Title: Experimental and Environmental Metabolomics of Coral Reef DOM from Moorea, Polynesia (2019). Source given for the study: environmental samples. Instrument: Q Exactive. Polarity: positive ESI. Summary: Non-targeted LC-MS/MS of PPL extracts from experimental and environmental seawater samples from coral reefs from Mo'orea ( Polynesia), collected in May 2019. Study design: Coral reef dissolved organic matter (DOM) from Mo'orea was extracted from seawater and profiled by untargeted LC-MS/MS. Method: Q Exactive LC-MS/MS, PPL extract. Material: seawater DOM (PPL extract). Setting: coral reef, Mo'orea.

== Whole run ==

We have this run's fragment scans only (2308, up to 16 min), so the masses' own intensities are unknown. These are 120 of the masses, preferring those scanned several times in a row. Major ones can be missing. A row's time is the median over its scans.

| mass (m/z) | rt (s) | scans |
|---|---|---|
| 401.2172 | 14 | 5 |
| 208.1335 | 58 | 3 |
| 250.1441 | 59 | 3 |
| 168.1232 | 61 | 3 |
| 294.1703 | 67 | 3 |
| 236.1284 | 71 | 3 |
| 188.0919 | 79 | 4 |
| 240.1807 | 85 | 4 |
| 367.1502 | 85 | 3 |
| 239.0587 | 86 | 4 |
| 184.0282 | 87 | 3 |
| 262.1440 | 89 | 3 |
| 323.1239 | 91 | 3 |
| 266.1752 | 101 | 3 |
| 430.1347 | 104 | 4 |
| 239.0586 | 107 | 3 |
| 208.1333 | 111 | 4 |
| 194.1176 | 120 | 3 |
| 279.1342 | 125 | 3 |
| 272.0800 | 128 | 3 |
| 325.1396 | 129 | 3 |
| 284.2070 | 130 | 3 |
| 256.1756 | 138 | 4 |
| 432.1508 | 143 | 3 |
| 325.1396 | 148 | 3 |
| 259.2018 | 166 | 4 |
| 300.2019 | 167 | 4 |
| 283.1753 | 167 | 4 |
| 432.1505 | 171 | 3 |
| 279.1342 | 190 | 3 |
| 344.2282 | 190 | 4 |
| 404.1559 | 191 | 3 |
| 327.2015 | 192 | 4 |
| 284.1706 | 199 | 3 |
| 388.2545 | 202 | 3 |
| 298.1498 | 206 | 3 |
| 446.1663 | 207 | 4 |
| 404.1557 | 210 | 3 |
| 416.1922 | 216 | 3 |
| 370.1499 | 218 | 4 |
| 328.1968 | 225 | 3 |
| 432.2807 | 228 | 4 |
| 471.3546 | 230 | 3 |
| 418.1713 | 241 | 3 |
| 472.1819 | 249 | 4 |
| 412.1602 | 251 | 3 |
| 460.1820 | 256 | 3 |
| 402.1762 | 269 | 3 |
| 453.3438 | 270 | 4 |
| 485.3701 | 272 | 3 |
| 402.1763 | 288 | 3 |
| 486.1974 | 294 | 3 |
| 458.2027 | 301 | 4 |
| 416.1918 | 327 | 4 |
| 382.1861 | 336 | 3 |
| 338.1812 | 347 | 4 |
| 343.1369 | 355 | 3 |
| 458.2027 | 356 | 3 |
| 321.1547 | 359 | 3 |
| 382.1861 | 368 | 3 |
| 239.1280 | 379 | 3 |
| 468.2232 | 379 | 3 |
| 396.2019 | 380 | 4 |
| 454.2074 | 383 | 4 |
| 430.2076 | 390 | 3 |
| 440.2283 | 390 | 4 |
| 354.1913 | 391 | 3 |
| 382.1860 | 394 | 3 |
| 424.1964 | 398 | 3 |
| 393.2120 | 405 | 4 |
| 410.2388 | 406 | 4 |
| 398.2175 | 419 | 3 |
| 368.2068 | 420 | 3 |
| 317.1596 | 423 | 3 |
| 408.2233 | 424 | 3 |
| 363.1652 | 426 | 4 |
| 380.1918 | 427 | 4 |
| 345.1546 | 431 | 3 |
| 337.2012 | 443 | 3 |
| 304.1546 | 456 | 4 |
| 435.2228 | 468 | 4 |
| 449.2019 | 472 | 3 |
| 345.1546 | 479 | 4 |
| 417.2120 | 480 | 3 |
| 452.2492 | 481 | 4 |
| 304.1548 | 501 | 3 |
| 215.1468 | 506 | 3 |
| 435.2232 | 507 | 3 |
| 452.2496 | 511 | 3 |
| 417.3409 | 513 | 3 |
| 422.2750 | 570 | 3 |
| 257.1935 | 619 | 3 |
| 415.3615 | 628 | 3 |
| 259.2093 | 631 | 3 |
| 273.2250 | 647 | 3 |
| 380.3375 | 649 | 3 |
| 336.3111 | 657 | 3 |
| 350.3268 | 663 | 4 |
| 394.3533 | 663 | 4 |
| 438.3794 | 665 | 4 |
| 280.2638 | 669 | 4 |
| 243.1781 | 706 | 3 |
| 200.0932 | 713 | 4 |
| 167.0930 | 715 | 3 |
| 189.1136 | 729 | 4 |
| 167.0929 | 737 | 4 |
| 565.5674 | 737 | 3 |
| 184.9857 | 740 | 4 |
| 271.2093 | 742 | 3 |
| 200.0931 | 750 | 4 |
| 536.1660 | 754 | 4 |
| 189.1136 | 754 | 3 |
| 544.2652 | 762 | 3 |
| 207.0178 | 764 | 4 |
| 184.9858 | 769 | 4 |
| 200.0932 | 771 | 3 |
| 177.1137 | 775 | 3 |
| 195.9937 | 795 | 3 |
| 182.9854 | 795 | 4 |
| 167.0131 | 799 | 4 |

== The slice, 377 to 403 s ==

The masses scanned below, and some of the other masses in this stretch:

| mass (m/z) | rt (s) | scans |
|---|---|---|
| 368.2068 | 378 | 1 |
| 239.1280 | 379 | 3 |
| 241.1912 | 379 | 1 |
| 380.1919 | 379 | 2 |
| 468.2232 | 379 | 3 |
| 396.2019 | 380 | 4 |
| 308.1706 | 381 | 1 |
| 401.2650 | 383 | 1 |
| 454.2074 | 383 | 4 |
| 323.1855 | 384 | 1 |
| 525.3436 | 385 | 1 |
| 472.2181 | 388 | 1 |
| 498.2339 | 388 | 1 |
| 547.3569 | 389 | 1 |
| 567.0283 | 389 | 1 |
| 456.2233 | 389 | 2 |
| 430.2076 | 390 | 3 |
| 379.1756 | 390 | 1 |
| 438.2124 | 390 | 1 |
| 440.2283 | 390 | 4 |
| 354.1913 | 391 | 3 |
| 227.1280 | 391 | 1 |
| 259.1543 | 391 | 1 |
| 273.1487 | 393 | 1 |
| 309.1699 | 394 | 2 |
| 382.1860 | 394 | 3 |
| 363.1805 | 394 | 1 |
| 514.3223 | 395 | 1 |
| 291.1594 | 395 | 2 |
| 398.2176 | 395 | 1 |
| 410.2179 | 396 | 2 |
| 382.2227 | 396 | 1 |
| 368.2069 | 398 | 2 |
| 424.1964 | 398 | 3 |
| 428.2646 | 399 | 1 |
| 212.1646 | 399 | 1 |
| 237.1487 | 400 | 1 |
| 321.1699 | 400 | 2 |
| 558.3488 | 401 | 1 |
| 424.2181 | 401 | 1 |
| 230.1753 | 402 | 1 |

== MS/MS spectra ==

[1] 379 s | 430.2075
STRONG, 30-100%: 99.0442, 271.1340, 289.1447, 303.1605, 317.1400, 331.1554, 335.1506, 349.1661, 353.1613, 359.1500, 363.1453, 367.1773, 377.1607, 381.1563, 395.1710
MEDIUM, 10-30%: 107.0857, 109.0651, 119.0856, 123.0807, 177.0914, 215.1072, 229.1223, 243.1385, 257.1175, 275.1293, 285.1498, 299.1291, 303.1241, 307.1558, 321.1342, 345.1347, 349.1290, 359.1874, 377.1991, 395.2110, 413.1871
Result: Likely formula C20H28O9 ([M+NH4]+, ion C20H32NO9+).
Peak assignments:
  m/z 99.0442 C5H7O2+
  m/z 107.0857 C8H11+
  m/z 109.0651 C7H9O+
  m/z 119.0856 C9H11+
  m/z 123.0807 C8H11O+
  m/z 177.0914 C11H13O2+
  m/z 215.1072 C14H15O2+
  m/z 229.1223 C15H17O2+
  m/z 271.1340 C17H19O3+
  m/z 285.1498 C18H21O3+
  m/z 289.1447 C17H21O4+
  m/z 299.1291 C18H19O4+
  m/z 303.1605 C18H23O4+
  m/z 321.1342 C17H21O6+
  m/z 331.1554 C19H23O5+
  m/z 345.1347 C19H21O6+
  m/z 349.1290 C18H21O7+
  m/z 349.1661 C19H25O6+
  m/z 359.1500 C20H23O6+
  m/z 363.1453 C19H23O7+
  m/z 377.1607 C20H25O7+ (2 H2O + NH3 lost)
  m/z 395.1710 C20H27O8+ (H2O + NH3 lost)

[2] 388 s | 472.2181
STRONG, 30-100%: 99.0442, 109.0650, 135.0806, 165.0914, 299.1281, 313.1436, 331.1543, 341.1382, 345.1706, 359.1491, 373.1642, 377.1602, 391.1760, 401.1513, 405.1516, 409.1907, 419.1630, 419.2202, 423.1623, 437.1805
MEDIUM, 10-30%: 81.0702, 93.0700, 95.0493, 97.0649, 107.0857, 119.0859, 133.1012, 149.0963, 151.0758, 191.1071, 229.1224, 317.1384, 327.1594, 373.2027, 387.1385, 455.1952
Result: Likely formula C22H30O10 ([M+NH4]+, ion C22H34NO10+).
Peak assignments:
  m/z 81.0702 C6H9+
  m/z 93.0700 C7H9+
  m/z 95.0493 C6H7O+
  m/z 97.0649 C6H9O+
  m/z 99.0442 C5H7O2+
  m/z 107.0857 C8H11+
  m/z 109.0650 C7H9O+
  m/z 119.0859 C9H11+
  m/z 133.1012 C10H13+
  m/z 135.0806 C9H11O+
  m/z 149.0963 C10H13O+
  m/z 151.0758 C9H11O2+
  m/z 165.0914 C10H13O2+
  m/z 191.1071 C12H15O2+
  m/z 229.1224 C15H17O2+
  m/z 313.1436 C19H21O4+
  m/z 327.1594 C20H23O4+
  m/z 331.1543 C19H23O5+
  m/z 341.1382 C20H21O5+
  m/z 345.1706 C20H25O5+
  m/z 359.1491 C20H23O6+
  m/z 373.1642 C21H25O6+
  m/z 377.1602 C20H25O7+
  m/z 391.1760 C21H27O7+
  m/z 437.1805 C22H29O9+ (H2O + NH3 lost)

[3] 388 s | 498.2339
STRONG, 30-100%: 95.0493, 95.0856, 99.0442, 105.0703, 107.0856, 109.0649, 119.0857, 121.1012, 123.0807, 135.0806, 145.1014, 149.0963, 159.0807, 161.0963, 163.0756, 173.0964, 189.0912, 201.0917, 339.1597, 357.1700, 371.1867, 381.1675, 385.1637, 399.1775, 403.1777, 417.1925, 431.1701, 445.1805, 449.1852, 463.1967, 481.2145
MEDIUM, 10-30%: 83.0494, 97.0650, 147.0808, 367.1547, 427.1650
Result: Likely formula C24H32O10 ([M+NH4]+, ion C24H36NO10+).
Peak assignments:
  m/z 83.0494 C5H7O+
  m/z 95.0493 C6H7O+
  m/z 95.0856 C7H11+
  m/z 97.0650 C6H9O+
  m/z 99.0442 C5H7O2+
  m/z 105.0703 C8H9+
  m/z 107.0856 C8H11+
  m/z 109.0649 C7H9O+
  m/z 119.0857 C9H11+
  m/z 121.1012 C9H13+
  m/z 123.0807 C8H11O+
  m/z 135.0806 C9H11O+
  m/z 145.1014 C11H13+
  m/z 147.0808 C10H11O+
  m/z 149.0963 C10H13O+
  m/z 159.0807 C11H11O+
  m/z 161.0963 C11H13O+
  m/z 163.0756 C10H11O2+
  m/z 173.0964 C12H13O+
  m/z 189.0912 C12H13O2+
  m/z 201.0917 C13H13O2+
  m/z 339.1597 C21H23O4+
  m/z 357.1700 C21H25O5+
  m/z 367.1547 C22H23O5+
  m/z 371.1867 C22H27O5+
  m/z 385.1637 C22H25O6+
  m/z 417.1925 C23H29O7+
  m/z 431.1701 C23H27O8+
  m/z 463.1967 C24H31O9+ (H2O + NH3 lost)

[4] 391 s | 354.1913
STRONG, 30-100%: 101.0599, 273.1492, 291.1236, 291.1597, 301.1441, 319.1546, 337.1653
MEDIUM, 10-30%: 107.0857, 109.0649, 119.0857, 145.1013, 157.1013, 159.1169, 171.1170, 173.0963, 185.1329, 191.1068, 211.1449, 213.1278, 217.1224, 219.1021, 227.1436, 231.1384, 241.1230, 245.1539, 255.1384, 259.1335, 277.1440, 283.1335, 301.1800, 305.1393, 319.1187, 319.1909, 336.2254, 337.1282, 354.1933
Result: The ion is C18H28NO6+.
Peak assignments:
  m/z 101.0599 C5H9O2+
  m/z 107.0857 C8H11+
  m/z 109.0649 C7H9O+
  m/z 119.0857 C9H11+
  m/z 145.1013 C11H13+
  m/z 157.1013 C12H13+ (C6H15NO6 lost)
  m/z 159.1169 C12H15+ (C6H13NO6 lost)
  m/z 171.1170 C13H15+ (C5H13NO6 lost)
  m/z 173.0963 C12H13O+ (C6H15NO5 lost)
  m/z 185.1329 C14H17+ (C4H11NO6 lost)
  m/z 191.1068 C12H15O2+ (C6H13NO4 lost)
  m/z 213.1278 C15H17O+
  m/z 217.1224 C14H17O2+ (C4H11NO4 lost)
  m/z 219.1021 C13H15O3+ (C5H13NO3 lost)
  m/z 227.1436 C16H19O+
  m/z 231.1384 C15H19O2+ (C3H9NO4 lost)
  m/z 241.1230 C16H17O2+
  m/z 245.1539 C16H21O2+ (C2H7NO4 lost)
  m/z 255.1384 C17H19O2+
  m/z 259.1335 C16H19O3+
  m/z 273.1492 C17H21O3+
  m/z 277.1440 C16H21O4+ (C2H7NO2 lost)
  m/z 283.1335 C18H19O3+
  m/z 291.1236 C16H19O5+
  m/z 291.1597 C17H23O4+ (CH5NO2 lost)
  m/z 301.1441 C18H21O4+ (2 H2O + NH3 lost)
  m/z 305.1393 C17H21O5+
  m/z 319.1546 C18H23O5+ (H2O + NH3 lost)
  m/z 337.1653 C18H25O6+ (NH3 lost)
  m/z 354.1933 C18H28NO6+ (precursor)

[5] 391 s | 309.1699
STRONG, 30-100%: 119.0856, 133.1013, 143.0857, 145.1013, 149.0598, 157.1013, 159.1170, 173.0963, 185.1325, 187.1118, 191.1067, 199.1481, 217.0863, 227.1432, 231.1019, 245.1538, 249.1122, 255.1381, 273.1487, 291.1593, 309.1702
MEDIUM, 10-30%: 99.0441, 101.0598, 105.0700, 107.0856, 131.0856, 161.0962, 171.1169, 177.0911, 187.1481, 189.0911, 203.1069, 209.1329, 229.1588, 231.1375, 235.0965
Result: The ion is C17H25O5+.
Peak assignments:
  m/z 99.0441 C5H7O2+
  m/z 101.0598 C5H9O2+
  m/z 105.0700 C8H9+
  m/z 107.0856 C8H11+
  m/z 119.0856 C9H11+ (C8H14O5 lost)
  m/z 131.0856 C10H11+ (C7H14O5 lost)
  m/z 133.1013 C10H13+ (C7H12O5 lost)
  m/z 143.0857 C11H11+ (C6H14O5 lost)
  m/z 145.1013 C11H13+ (C6H12O5 lost)
  m/z 149.0598 C9H9O2+ (C8H16O3 lost)
  m/z 157.1013 C12H13+ (C5H12O5 lost)
  m/z 159.1170 C12H15+ (C5H10O5 lost)
  m/z 161.0962 C11H13O+ (C6H12O4 lost)
  m/z 171.1169 C13H15+ (C4H10O5 lost)
  m/z 173.0963 C12H13O+ (C5H12O4 lost)
  m/z 177.0911 C11H13O2+ (C6H12O3 lost)
  m/z 185.1325 C14H17+ (C3H8O5 lost)
  m/z 187.1118 C13H15O+ (C4H10O4 lost)
  m/z 187.1481 C14H19+ (C3H6O5 lost)
  m/z 189.0911 C12H13O2+ (C5H12O3 lost)
  m/z 191.1067 C12H15O2+ (C5H10O3 lost)
  m/z 199.1481 C15H19+ (C2H6O5 lost)
  m/z 203.1069 C13H15O2+ (C4H10O3 lost)
  m/z 209.1329 C16H17+
  m/z 227.1432 C16H19O+
  m/z 229.1588 C16H21O+ (CH4O4 lost)
  m/z 231.1019 C14H15O3+
  m/z 231.1375 C15H19O2+ (C2H6O3 lost)
  m/z 235.0965 C13H15O4+ (C4H10O lost)
  m/z 245.1538 C16H21O2+ (CH2O2 + H2O lost)
  m/z 249.1122 C14H17O4+ (C3H8O lost)
  m/z 255.1381 C17H19O2+ (3 H2O lost)
  m/z 273.1487 C17H21O3+ (2 H2O lost)
  m/z 291.1593 C17H23O4+ (H2O lost)
  m/z 309.1702 C17H25O5+ (precursor)

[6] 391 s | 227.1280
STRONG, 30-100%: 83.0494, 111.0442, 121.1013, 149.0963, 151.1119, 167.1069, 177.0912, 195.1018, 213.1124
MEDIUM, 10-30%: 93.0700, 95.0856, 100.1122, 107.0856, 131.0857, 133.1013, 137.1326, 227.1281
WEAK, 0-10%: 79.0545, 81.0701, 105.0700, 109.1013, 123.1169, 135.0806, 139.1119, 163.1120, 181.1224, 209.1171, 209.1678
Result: Likely formula C12H18O4 ([M+H]+, ion C12H19O4+).
Peak assignments:
  m/z 79.0545 C6H7+ (C6H12O4 lost)
  m/z 81.0701 C6H9+ (C6H10O4 lost)
  m/z 83.0494 C5H7O+ (C7H12O3 lost)
  m/z 93.0700 C7H9+ (C5H10O4 lost)
  m/z 95.0856 C7H11+ (C5H8O4 lost)
  m/z 105.0700 C8H9+ (C4H10O4 lost)
  m/z 107.0856 C8H11+ (C4H8O4 lost)
  m/z 109.1013 C8H13+ (C4H6O4 lost)
  m/z 111.0442 C6H7O2+ (C6H12O2 lost)
  m/z 121.1013 C9H13+ (C3H6O4 lost)
  m/z 123.1169 C9H15+ (C3H4O4 lost)
  m/z 131.0857 C10H11+
  m/z 133.1013 C10H13+ (C2H6O4 lost)
  m/z 135.0806 C9H11O+ (C3H8O3 lost)
  m/z 137.1326 C10H17+ (C2H2O4 lost)
  m/z 139.1119 C9H15O+ (C3H4O3 lost)
  m/z 149.0963 C10H13O+ (C2H6O3 lost)
  m/z 151.1119 C10H15O+ (C2H4O3 lost)
  m/z 163.1120 C11H15O+ (CH2O2 + H2O lost)
  m/z 167.1069 C10H15O2+ (C2H4O2 lost)
  m/z 177.0912 C11H13O2+
  m/z 181.1224 C11H17O2+ (CH2O2 lost)
  m/z 195.1018 C11H15O3+ (CH4O lost)
  m/z 209.1171 C12H17O3+ (H2O lost)
  m/z 213.1124 C11H17O4+ (CH2 lost)
  m/z 227.1281 C12H19O4+ (precursor)

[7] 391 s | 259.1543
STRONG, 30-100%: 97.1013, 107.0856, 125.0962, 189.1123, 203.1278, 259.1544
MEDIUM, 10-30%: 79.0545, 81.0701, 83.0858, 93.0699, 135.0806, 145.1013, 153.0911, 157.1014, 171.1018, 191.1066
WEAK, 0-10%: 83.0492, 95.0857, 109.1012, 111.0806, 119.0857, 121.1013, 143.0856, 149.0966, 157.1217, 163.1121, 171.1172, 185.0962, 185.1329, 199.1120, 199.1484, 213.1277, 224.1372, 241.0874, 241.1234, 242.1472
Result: The ion is C13H23O5+.
Peak assignments:
  m/z 79.0545 C6H7+ (C7H16O5 lost)
  m/z 81.0701 C6H9+ (C7H14O5 lost)
  m/z 83.0492 C5H7O+ (C8H16O4 lost)
  m/z 83.0858 C6H11+ (C7H12O5 lost)
  m/z 93.0699 C7H9+ (C6H14O5 lost)
  m/z 95.0857 C7H11+ (C6H12O5 lost)
  m/z 97.1013 C7H13+ (C6H10O5 lost)
  m/z 107.0856 C8H11+ (C5H12O5 lost)
  m/z 109.1012 C8H13+ (C5H10O5 lost)
  m/z 111.0806 C7H11O+ (C6H12O4 lost)
  m/z 119.0857 C9H11+
  m/z 121.1013 C9H13+ (C4H10O5 lost)
  m/z 125.0962 C8H13O+ (C5H10O4 lost)
  m/z 135.0806 C9H11O+
  m/z 143.0856 C11H11+
  m/z 145.1013 C11H13+
  m/z 149.0966 C10H13O+
  m/z 153.0911 C9H13O2+ (C4H10O3 lost)
  m/z 157.1014 C12H13+
  m/z 157.1217 C9H17O2+ (C4H6O3 lost)
  m/z 163.1121 C11H15O+
  m/z 171.1018 C9H15O3+ (C4H8O2 lost)
  m/z 189.1123 C9H17O4+ (C4H6O lost)
  m/z 191.1066 C12H15O2+
  m/z 203.1278 C10H19O4+ (C3H4O lost)
  m/z 259.1544 C13H23O5+ (precursor)

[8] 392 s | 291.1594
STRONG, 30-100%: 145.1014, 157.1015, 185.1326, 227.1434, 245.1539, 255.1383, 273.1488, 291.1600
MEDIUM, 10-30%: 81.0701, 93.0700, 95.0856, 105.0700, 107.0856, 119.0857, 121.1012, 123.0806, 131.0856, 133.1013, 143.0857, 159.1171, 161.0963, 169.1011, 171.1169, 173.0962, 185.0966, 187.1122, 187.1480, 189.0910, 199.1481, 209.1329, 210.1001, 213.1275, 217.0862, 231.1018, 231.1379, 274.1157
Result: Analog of parthenolide (C=C1C(=O)OC2C1CCC(C)=CCCC1(C)OC21); mass difference +42.0106, +C2H2O. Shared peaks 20, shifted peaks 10. Likely C17H22O4, observed as [M+H]+. The formula is firmer than the structure.
Peak assignments:
  m/z 81.0701 C6H9+
  m/z 93.0700 C7H9+ (C10H14O4 lost)
  m/z 95.0856 C7H11+ (C10H12O4 lost)
  m/z 105.0700 C8H9+ (C9H14O4 lost)
  m/z 107.0856 C8H11+ (C9H12O4 lost)
  m/z 119.0857 C9H11+ (C8H12O4 lost)
  m/z 121.1012 C9H13+ (C8H10O4 lost)
  m/z 123.0806 C8H11O+ (C9H12O3 lost)
  m/z 131.0856 C10H11+ (C7H12O4 lost)
  m/z 133.1013 C10H13+ (C7H10O4 lost)
  m/z 143.0857 C11H11+ (C6H12O4 lost)
  m/z 145.1014 C11H13+ (C6H10O4 lost)
  m/z 157.1015 C12H13+ (C5H10O4 lost)
  m/z 159.1171 C12H15+ (C5H8O4 lost)
  m/z 161.0963 C11H13O+ (C6H10O3 lost)
  m/z 171.1169 C13H15+ (C4H8O4 lost)
  m/z 173.0962 C12H13O+ (C5H10O3 lost)
  m/z 185.0966 C13H13O+ (C4H10O3 lost)
  m/z 185.1326 C14H17+ (C3H6O4 lost)
  m/z 187.1122 C13H15O+ (C4H8O3 lost)
  m/z 187.1480 C14H19+ (C3H4O4 lost)
  m/z 189.0910 C12H13O2+ (C5H10O2 lost)
  m/z 213.1275 C15H17O+ (C2H6O3 lost)
  m/z 217.0862 C13H13O3+ (C4H10O lost)
  m/z 227.1434 C16H19O+ (CH2O2 + H2O lost)
  m/z 231.1018 C14H15O3+ (C3H8O lost)
  m/z 231.1379 C15H19O2+ (C2H4O2 lost)
  m/z 245.1539 C16H21O2+ (CH2O2 lost)
  m/z 255.1383 C17H19O2+ (2 H2O lost)
  m/z 273.1488 C17H21O3+ (H2O lost)
  m/z 291.1600 C17H23O4+ (precursor)

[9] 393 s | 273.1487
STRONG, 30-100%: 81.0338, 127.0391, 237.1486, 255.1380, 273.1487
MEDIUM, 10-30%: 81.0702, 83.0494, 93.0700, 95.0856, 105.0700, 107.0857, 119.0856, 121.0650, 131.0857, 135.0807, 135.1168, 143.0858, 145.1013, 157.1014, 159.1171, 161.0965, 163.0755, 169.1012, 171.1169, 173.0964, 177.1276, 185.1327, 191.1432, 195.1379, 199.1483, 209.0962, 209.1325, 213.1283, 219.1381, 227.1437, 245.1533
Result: Appears at about the same time as scan 8, and the two masses fit one molecule, C17H22O4, as [M+H]+ there and [M+H-H2O]+ here. So this ion is probably C17H21O3+.
Peak assignments:
  m/z 81.0338 C5H5O+ (C12H16O2 lost)
  m/z 81.0702 C6H9+ (C11H12O3 lost)
  m/z 83.0494 C5H7O+ (C12H14O2 lost)
  m/z 93.0700 C7H9+ (C10H12O3 lost)
  m/z 95.0856 C7H11+ (C10H10O3 lost)
  m/z 105.0700 C8H9+ (C9H12O3 lost)
  m/z 107.0857 C8H11+ (C9H10O3 lost)
  m/z 119.0856 C9H11+ (C8H10O3 lost)
  m/z 121.0650 C8H9O+ (C9H12O2 lost)
  m/z 127.0391 C6H7O3+ (C11H14 lost)
  m/z 131.0857 C10H11+ (C7H10O3 lost)
  m/z 135.0807 C9H11O+ (C8H10O2 lost)
  m/z 135.1168 C10H15+ (C7H6O3 lost)
  m/z 143.0858 C11H11+ (C6H10O3 lost)
  m/z 145.1013 C11H13+ (C6H8O3 lost)
  m/z 157.1014 C12H13+ (C5H8O3 lost)
  m/z 159.1171 C12H15+ (C5H6O3 lost)
  m/z 161.0965 C11H13O+ (C6H8O2 lost)
  m/z 163.0755 C10H11O2+ (C7H10O lost)
  m/z 169.1012 C13H13+ (C4H8O3 lost)
  m/z 171.1169 C13H15+ (C4H6O3 lost)
  m/z 173.0964 C12H13O+ (C5H8O2 lost)
  m/z 177.1276 C12H17O+ (C5H4O2 lost)
  m/z 185.1327 C14H17+ (C3H4O3 lost)
  m/z 191.1432 C13H19O+ (C4H2O2 lost)
  m/z 199.1483 C15H19+ (C2H2O3 lost)
  m/z 209.0962 C15H13O+
  m/z 209.1325 C16H17+ (CH2O2 + H2O lost)
  m/z 213.1283 C15H17O+ (C2H4O2 lost)
  m/z 219.1381 C14H19O2+ (C3H2O lost)
  m/z 227.1437 C16H19O+ (CH2O2 lost)
  m/z 245.1533 C16H21O2+ (CO lost)
  m/z 255.1380 C17H19O2+ (H2O lost)
  m/z 273.1487 C17H21O3+ (precursor)

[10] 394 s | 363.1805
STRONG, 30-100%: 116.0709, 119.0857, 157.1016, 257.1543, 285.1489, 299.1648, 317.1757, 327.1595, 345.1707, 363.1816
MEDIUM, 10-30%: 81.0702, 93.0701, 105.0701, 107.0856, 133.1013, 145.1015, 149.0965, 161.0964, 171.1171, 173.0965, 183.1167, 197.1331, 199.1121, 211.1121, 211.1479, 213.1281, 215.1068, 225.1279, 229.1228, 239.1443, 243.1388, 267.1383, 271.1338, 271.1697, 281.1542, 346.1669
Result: Likely formula C20H26O6 ([M+H]+, ion C20H27O6+).
Peak assignments:
  m/z 81.0702 C6H9+
  m/z 93.0701 C7H9+
  m/z 105.0701 C8H9+
  m/z 107.0856 C8H11+
  m/z 119.0857 C9H11+
  m/z 133.1013 C10H13+
  m/z 145.1015 C11H13+
  m/z 149.0965 C10H13O+
  m/z 157.1016 C12H13+
  m/z 161.0964 C11H13O+
  m/z 171.1171 C13H15+ (C7H12O6 lost)
  m/z 173.0965 C12H13O+ (C8H14O5 lost)
  m/z 183.1167 C14H15+ (C6H12O6 lost)
  m/z 197.1331 C15H17+ (C5H10O6 lost)
  m/z 199.1121 C14H15O+ (C6H12O5 lost)
  m/z 211.1121 C15H15O+ (C5H12O5 lost)
  m/z 211.1479 C16H19+ (C4H8O6 lost)
  m/z 213.1281 C15H17O+ (C5H10O5 lost)
  m/z 215.1068 C14H15O2+ (C6H12O4 lost)
  m/z 225.1279 C16H17O+ (C4H10O5 lost)
  m/z 229.1228 C15H17O2+ (C5H10O4 lost)
  m/z 243.1388 C16H19O2+ (C4H8O4 lost)
  m/z 257.1543 C17H21O2+ (C3H6O4 lost)
  m/z 267.1383 C18H19O2+
  m/z 271.1338 C17H19O3+ (C3H8O3 lost)
  m/z 271.1697 C18H23O2+ (C2H4O4 lost)
  m/z 281.1542 C19H21O2+
  m/z 285.1489 C18H21O3+ (C2H6O3 lost)
  m/z 299.1648 C19H23O3+ (CH2O2 + H2O lost)
  m/z 317.1757 C19H25O4+ (CH2O2 lost)
  m/z 327.1595 C20H23O4+ (2 H2O lost)
  m/z 345.1707 C20H25O5+ (H2O lost)
  m/z 363.1816 C20H27O6+ (precursor)

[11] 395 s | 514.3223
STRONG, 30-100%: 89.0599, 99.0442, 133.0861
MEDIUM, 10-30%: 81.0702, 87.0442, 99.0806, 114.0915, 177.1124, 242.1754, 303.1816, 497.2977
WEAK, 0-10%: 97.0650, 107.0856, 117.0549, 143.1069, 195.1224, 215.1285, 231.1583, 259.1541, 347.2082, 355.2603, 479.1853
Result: Likely formula C23H44O11 ([M+NH4]+, ion C23H48NO11+).
Peak assignments:
  m/z 81.0702 C6H9+
  m/z 87.0442 C4H7O2+
  m/z 89.0599 C4H9O2+
  m/z 97.0650 C6H9O+
  m/z 99.0442 C5H7O2+
  m/z 99.0806 C6H11O+
  m/z 107.0856 C8H11+
  m/z 117.0549 C5H9O3+
  m/z 133.0861 C6H13O3+
  m/z 143.1069 C8H15O2+
  m/z 177.1124 C8H17O4+
  m/z 195.1224 C8H19O5+
  m/z 215.1285 C11H19O4+
  m/z 242.1754 C13H24NO3+
  m/z 259.1541 C13H23O5+
  m/z 497.2977 C23H45O11+ (NH3 lost)

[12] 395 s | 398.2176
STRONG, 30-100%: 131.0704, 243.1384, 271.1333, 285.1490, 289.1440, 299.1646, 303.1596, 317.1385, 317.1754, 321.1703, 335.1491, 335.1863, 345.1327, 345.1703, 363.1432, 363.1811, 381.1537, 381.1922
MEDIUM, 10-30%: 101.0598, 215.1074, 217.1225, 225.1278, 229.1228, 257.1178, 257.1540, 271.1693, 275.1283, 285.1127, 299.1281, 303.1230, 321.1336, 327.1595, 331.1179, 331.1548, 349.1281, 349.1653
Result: Likely formula C20H28O7 ([M+NH4]+, ion C20H32NO7+).
Peak assignments:
  m/z 101.0598 C5H9O2+
  m/z 131.0704 C6H11O3+
  m/z 215.1074 C14H15O2+
  m/z 217.1225 C14H17O2+ (C6H15NO5 lost)
  m/z 257.1540 C17H21O2+
  m/z 271.1333 C17H19O3+
  m/z 271.1693 C18H23O2+
  m/z 285.1127 C17H17O4+
  m/z 285.1490 C18H21O3+
  m/z 289.1440 C17H21O4+
  m/z 299.1281 C18H19O4+
  m/z 299.1646 C19H23O3+
  m/z 303.1230 C17H19O5+
  m/z 303.1596 C18H23O4+
  m/z 317.1385 C18H21O5+
  m/z 317.1754 C19H25O4+
  m/z 321.1336 C17H21O6+
  m/z 321.1703 C18H25O5+ (C2H7NO2 lost)
  m/z 327.1595 C20H23O4+
  m/z 331.1548 C19H23O5+
  m/z 335.1491 C18H23O6+
  m/z 335.1863 C19H27O5+ (CH5NO2 lost)
  m/z 345.1703 C20H25O5+ (2 H2O + NH3 lost)
  m/z 349.1653 C19H25O6+
  m/z 363.1811 C20H27O6+ (H2O + NH3 lost)
  m/z 381.1922 C20H29O7+ (NH3 lost)

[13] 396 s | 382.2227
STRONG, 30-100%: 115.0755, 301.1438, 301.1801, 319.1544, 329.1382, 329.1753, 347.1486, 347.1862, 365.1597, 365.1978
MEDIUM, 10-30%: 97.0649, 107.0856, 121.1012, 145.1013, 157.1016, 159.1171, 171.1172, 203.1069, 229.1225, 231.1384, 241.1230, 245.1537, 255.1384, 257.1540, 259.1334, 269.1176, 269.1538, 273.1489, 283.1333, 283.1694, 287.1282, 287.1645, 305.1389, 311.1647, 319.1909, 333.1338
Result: Likely formula C20H28O6 ([M+NH4]+, ion C20H32NO6+).
Peak assignments:
  m/z 97.0649 C6H9O+
  m/z 107.0856 C8H11+
  m/z 115.0755 C6H11O2+
  m/z 121.1012 C9H13+
  m/z 145.1013 C11H13+
  m/z 157.1016 C12H13+
  m/z 159.1171 C12H15+
  m/z 171.1172 C13H15+
  m/z 203.1069 C13H15O2+ (C7H17NO4 lost)
  m/z 231.1384 C15H19O2+ (C5H13NO4 lost)
  m/z 245.1537 C16H21O2+ (C4H11NO4 lost)
  m/z 255.1384 C17H19O2+
  m/z 257.1540 C17H21O2+
  m/z 269.1176 C17H17O3+
  m/z 269.1538 C18H21O2+
  m/z 273.1489 C17H21O3+
  m/z 283.1333 C18H19O3+
  m/z 283.1694 C19H23O2+
  m/z 287.1282 C17H19O4+
  m/z 287.1645 C18H23O3+
  m/z 301.1438 C18H21O4+
  m/z 301.1801 C19H25O3+
  m/z 305.1389 C17H21O5+
  m/z 311.1647 C20H23O3+
  m/z 319.1544 C18H23O5+
  m/z 319.1909 C19H27O4+ (CH5NO2 lost)
  m/z 329.1753 C20H25O4+ (2 H2O + NH3 lost)
  m/z 347.1862 C20H27O5+ (H2O + NH3 lost)

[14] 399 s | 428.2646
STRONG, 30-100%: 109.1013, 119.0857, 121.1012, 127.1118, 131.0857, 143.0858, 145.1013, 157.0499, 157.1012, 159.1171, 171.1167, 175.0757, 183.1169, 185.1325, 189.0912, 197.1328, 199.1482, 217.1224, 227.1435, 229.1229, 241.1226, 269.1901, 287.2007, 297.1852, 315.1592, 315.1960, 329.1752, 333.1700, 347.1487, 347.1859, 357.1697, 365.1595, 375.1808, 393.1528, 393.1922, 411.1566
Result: Likely formula C22H34O7 ([M+NH4]+, ion C22H38NO7+).
Peak assignments:
  m/z 109.1013 C8H13+
  m/z 119.0857 C9H11+
  m/z 121.1012 C9H13+
  m/z 127.1118 C8H15O+
  m/z 131.0857 C10H11+
  m/z 143.0858 C11H11+
  m/z 145.1013 C11H13+
  m/z 157.0499 C7H9O4+
  m/z 157.1012 C12H13+
  m/z 159.1171 C12H15+
  m/z 171.1167 C13H15+
  m/z 175.0757 C11H11O2+
  m/z 183.1169 C14H15+
  m/z 185.1325 C14H17+
  m/z 189.0912 C12H13O2+
  m/z 197.1328 C15H17+
  m/z 199.1482 C15H19+
  m/z 217.1224 C14H17O2+
  m/z 227.1435 C16H19O+
  m/z 229.1229 C15H17O2+
  m/z 269.1901 C19H25O+
  m/z 287.2007 C19H27O2+
  m/z 297.1852 C20H25O2+
  m/z 315.1592 C19H23O4+
  m/z 315.1960 C20H27O3+
  m/z 329.1752 C20H25O4+
  m/z 333.1700 C19H25O5+
  m/z 347.1859 C20H27O5+

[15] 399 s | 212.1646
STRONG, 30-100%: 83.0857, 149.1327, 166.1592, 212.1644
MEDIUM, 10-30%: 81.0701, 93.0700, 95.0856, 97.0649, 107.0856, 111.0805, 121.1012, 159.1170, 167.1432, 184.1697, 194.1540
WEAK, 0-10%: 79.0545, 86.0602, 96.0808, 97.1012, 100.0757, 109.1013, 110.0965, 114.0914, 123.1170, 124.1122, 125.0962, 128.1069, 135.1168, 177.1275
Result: The ion is C12H22NO2+.
Peak assignments:
  m/z 79.0545 C6H7+ (C6H15NO2 lost)
  m/z 81.0701 C6H9+ (C6H13NO2 lost)
  m/z 83.0857 C6H11+ (C6H11NO2 lost)
  m/z 86.0602 C4H8NO+ (C8H14O lost)
  m/z 93.0700 C7H9+ (C5H13NO2 lost)
  m/z 95.0856 C7H11+ (C5H11NO2 lost)
  m/z 96.0808 C6H10N+ (C6H12O2 lost)
  m/z 97.0649 C6H9O+ (C6H13NO lost)
  m/z 97.1012 C7H13+ (C5H9NO2 lost)
  m/z 100.0757 C5H10NO+ (C7H12O lost)
  m/z 107.0856 C8H11+ (C4H11NO2 lost)
  m/z 109.1013 C8H13+ (C4H9NO2 lost)
  m/z 110.0965 C7H12N+ (C5H10O2 lost)
  m/z 111.0805 C7H11O+ (C5H11NO lost)
  m/z 114.0914 C6H12NO+ (C6H10O lost)
  m/z 121.1012 C9H13+ (C3H9NO2 lost)
  m/z 123.1170 C9H15+ (C3H7NO2 lost)
  m/z 124.1122 C8H14N+ (C4H8O2 lost)
  m/z 125.0962 C8H13O+ (C4H9NO lost)
  m/z 128.1069 C7H14NO+ (C5H8O lost)
  m/z 135.1168 C10H15+ (C2H7NO2 lost)
  m/z 149.1327 C11H17+ (CH5NO2 lost)
  m/z 159.1170 C12H15+ (2 H2O + NH3 lost)
  m/z 166.1592 C11H20N+ (CH2O2 lost)
  m/z 167.1432 C11H19O+ (CH3NO lost)
  m/z 177.1275 C12H17O+ (H2O + NH3 lost)
  m/z 184.1697 C11H22NO+ (CO lost)
  m/z 194.1540 C12H20NO+ (H2O lost)
  m/z 212.1644 C12H22NO2+ (precursor)

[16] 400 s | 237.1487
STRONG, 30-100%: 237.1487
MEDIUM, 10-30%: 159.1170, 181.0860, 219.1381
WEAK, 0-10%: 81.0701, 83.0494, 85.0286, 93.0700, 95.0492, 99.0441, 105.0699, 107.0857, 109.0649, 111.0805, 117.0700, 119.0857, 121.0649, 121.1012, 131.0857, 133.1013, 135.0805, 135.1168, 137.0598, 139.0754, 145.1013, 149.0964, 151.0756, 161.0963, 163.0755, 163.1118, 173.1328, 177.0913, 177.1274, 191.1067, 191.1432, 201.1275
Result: Likely formula C14H20O3 ([M+H]+, ion C14H21O3+).
Peak assignments:
  m/z 81.0701 C6H9+ (C8H12O3 lost)
  m/z 83.0494 C5H7O+ (C9H14O2 lost)
  m/z 85.0286 C4H5O2+ (C10H16O lost)
  m/z 93.0700 C7H9+ (C7H12O3 lost)
  m/z 95.0492 C6H7O+ (C8H14O2 lost)
  m/z 99.0441 C5H7O2+ (C9H14O lost)
  m/z 105.0699 C8H9+ (C6H12O3 lost)
  m/z 107.0857 C8H11+ (C6H10O3 lost)
  m/z 109.0649 C7H9O+ (C7H12O2 lost)
  m/z 111.0805 C7H11O+ (C7H10O2 lost)
  m/z 117.0700 C9H9+ (C5H12O3 lost)
  m/z 119.0857 C9H11+ (C5H10O3 lost)
  m/z 121.0649 C8H9O+ (C6H12O2 lost)
  m/z 121.1012 C9H13+ (C5H8O3 lost)
  m/z 131.0857 C10H11+ (C4H10O3 lost)
  m/z 133.1013 C10H13+ (C4H8O3 lost)
  m/z 135.0805 C9H11O+ (C5H10O2 lost)
  m/z 135.1168 C10H15+ (C4H6O3 lost)
  m/z 137.0598 C8H9O2+ (C6H12O lost)
  m/z 139.0754 C8H11O2+ (C6H10O lost)
  m/z 145.1013 C11H13+ (C3H8O3 lost)
  m/z 149.0964 C10H13O+ (C4H8O2 lost)
  m/z 151.0756 C9H11O2+ (C5H10O lost)
  m/z 159.1170 C12H15+ (C2H6O3 lost)
  m/z 161.0963 C11H13O+ (C3H8O2 lost)
  m/z 163.0755 C10H11O2+ (C4H10O lost)
  m/z 163.1118 C11H15O+ (C3H6O2 lost)
  m/z 173.1328 C13H17+ (CH2O2 + H2O lost)
  m/z 177.0913 C11H13O2+ (C3H8O lost)
  m/z 177.1274 C12H17O+ (C2H4O2 lost)
  m/z 181.0860 C10H13O3+ (C4H8 lost)
  m/z 191.1067 C12H15O2+ (C2H6O lost)
  m/z 191.1432 C13H19O+ (CH2O2 lost)
  m/z 201.1275 C14H17O+ (2 H2O lost)
  m/z 219.1381 C14H19O2+ (H2O lost)
  m/z 237.1487 C14H21O3+ (precursor)

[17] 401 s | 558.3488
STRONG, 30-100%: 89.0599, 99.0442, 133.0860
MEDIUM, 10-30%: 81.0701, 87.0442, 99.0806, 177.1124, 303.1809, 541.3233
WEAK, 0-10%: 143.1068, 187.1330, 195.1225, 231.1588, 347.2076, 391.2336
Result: Likely formula C25H48O12 ([M+NH4]+, ion C25H52NO12+).
Peak assignments:
  m/z 81.0701 C6H9+
  m/z 87.0442 C4H7O2+
  m/z 89.0599 C4H9O2+
  m/z 99.0442 C5H7O2+
  m/z 99.0806 C6H11O+
  m/z 133.0860 C6H13O3+
  m/z 143.1068 C8H15O2+
  m/z 177.1124 C8H17O4+
  m/z 187.1330 C10H19O3+
  m/z 195.1225 C8H19O5+
  m/z 231.1588 C12H23O4+
  m/z 303.1809 C15H27O6+
  m/z 541.3233 C25H49O12+ (NH3 lost)

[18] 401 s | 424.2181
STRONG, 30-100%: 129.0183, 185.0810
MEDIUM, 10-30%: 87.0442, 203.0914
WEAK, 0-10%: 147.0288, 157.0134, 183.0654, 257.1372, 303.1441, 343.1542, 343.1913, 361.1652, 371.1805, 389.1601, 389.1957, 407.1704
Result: Likely formula C18H30O10 ([M+NH4]+, ion C18H34NO10+).
Peak assignments:
  m/z 87.0442 C4H7O2+
  m/z 129.0183 C5H5O4+
  m/z 147.0288 C5H7O5+
  m/z 157.0134 C6H5O5+
  m/z 183.0654 C9H11O4+
  m/z 185.0810 C9H13O4+
  m/z 203.0914 C9H15O5+
  m/z 303.1441 C14H23O7+ (C4H11NO3 lost)

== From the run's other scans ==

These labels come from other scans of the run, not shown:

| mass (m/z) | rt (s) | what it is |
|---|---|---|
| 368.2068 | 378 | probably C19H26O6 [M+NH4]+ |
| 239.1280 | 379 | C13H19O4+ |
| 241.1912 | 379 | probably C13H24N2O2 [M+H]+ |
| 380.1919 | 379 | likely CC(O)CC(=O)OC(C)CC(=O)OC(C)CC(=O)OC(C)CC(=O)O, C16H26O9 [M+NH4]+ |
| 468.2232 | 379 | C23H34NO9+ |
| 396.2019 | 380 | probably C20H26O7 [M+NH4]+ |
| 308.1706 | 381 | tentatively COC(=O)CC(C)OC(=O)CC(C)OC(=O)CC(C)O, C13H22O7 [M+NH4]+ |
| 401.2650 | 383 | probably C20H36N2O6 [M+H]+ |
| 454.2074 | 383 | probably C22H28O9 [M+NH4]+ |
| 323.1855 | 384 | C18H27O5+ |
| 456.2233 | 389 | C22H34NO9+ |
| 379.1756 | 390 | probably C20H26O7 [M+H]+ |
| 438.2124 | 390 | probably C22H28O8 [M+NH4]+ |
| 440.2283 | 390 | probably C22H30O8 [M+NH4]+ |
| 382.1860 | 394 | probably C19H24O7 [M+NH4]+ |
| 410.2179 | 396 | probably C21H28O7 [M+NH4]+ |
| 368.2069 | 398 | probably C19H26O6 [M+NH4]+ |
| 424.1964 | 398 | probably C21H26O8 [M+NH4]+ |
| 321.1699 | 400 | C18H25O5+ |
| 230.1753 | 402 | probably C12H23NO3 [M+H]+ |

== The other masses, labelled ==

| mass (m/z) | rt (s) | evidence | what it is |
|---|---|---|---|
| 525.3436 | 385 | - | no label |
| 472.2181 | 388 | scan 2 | probably C22H30O10 [M+NH4]+ |
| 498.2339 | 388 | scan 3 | probably C24H32O10 [M+NH4]+ |
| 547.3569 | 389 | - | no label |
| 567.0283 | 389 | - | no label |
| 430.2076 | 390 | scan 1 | probably C20H28O9 [M+NH4]+ |
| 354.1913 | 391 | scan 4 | C18H28NO6+ |
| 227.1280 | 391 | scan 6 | probably C12H18O4 [M+H]+ |
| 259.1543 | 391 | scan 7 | C13H23O5+ |
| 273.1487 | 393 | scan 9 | C17H21O3+ |
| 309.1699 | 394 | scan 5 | C17H25O5+ |
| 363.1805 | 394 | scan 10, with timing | probably [M+H-H2O]+ of the molecule that gives 398.2176 (C20H28O7) |
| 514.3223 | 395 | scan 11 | probably C23H44O11 [M+NH4]+, in a PEG-type series, so probably a contaminant |
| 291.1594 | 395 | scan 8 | probably C17H22O4 [M+H]+ |
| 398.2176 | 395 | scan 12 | probably C20H28O7 [M+NH4]+ |
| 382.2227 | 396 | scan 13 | probably C20H28O6 [M+NH4]+ |
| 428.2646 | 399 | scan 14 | probably C22H34O7 [M+NH4]+ |
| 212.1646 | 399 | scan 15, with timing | probably [M+H-H2O]+ of the molecule that gives 230.1753 (C12H23NO3) |
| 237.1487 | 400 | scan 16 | probably C14H20O3 [M+H]+ |
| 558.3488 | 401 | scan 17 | probably C25H48O12 [M+NH4]+, in a PEG-type series, so probably a contaminant |
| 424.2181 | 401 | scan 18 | probably C18H30O10 [M+NH4]+ |

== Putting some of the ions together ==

- At 395 s, 2 masses probably come from one molecule, C20H28O7: 398.2176 [M+NH4]+ and 363.1805 [M+H-H2O]+.
- At 402 s, 2 masses probably come from one molecule, C12H23NO3: 230.1753 [M+H]+ and 212.1646 [M+H-H2O]+.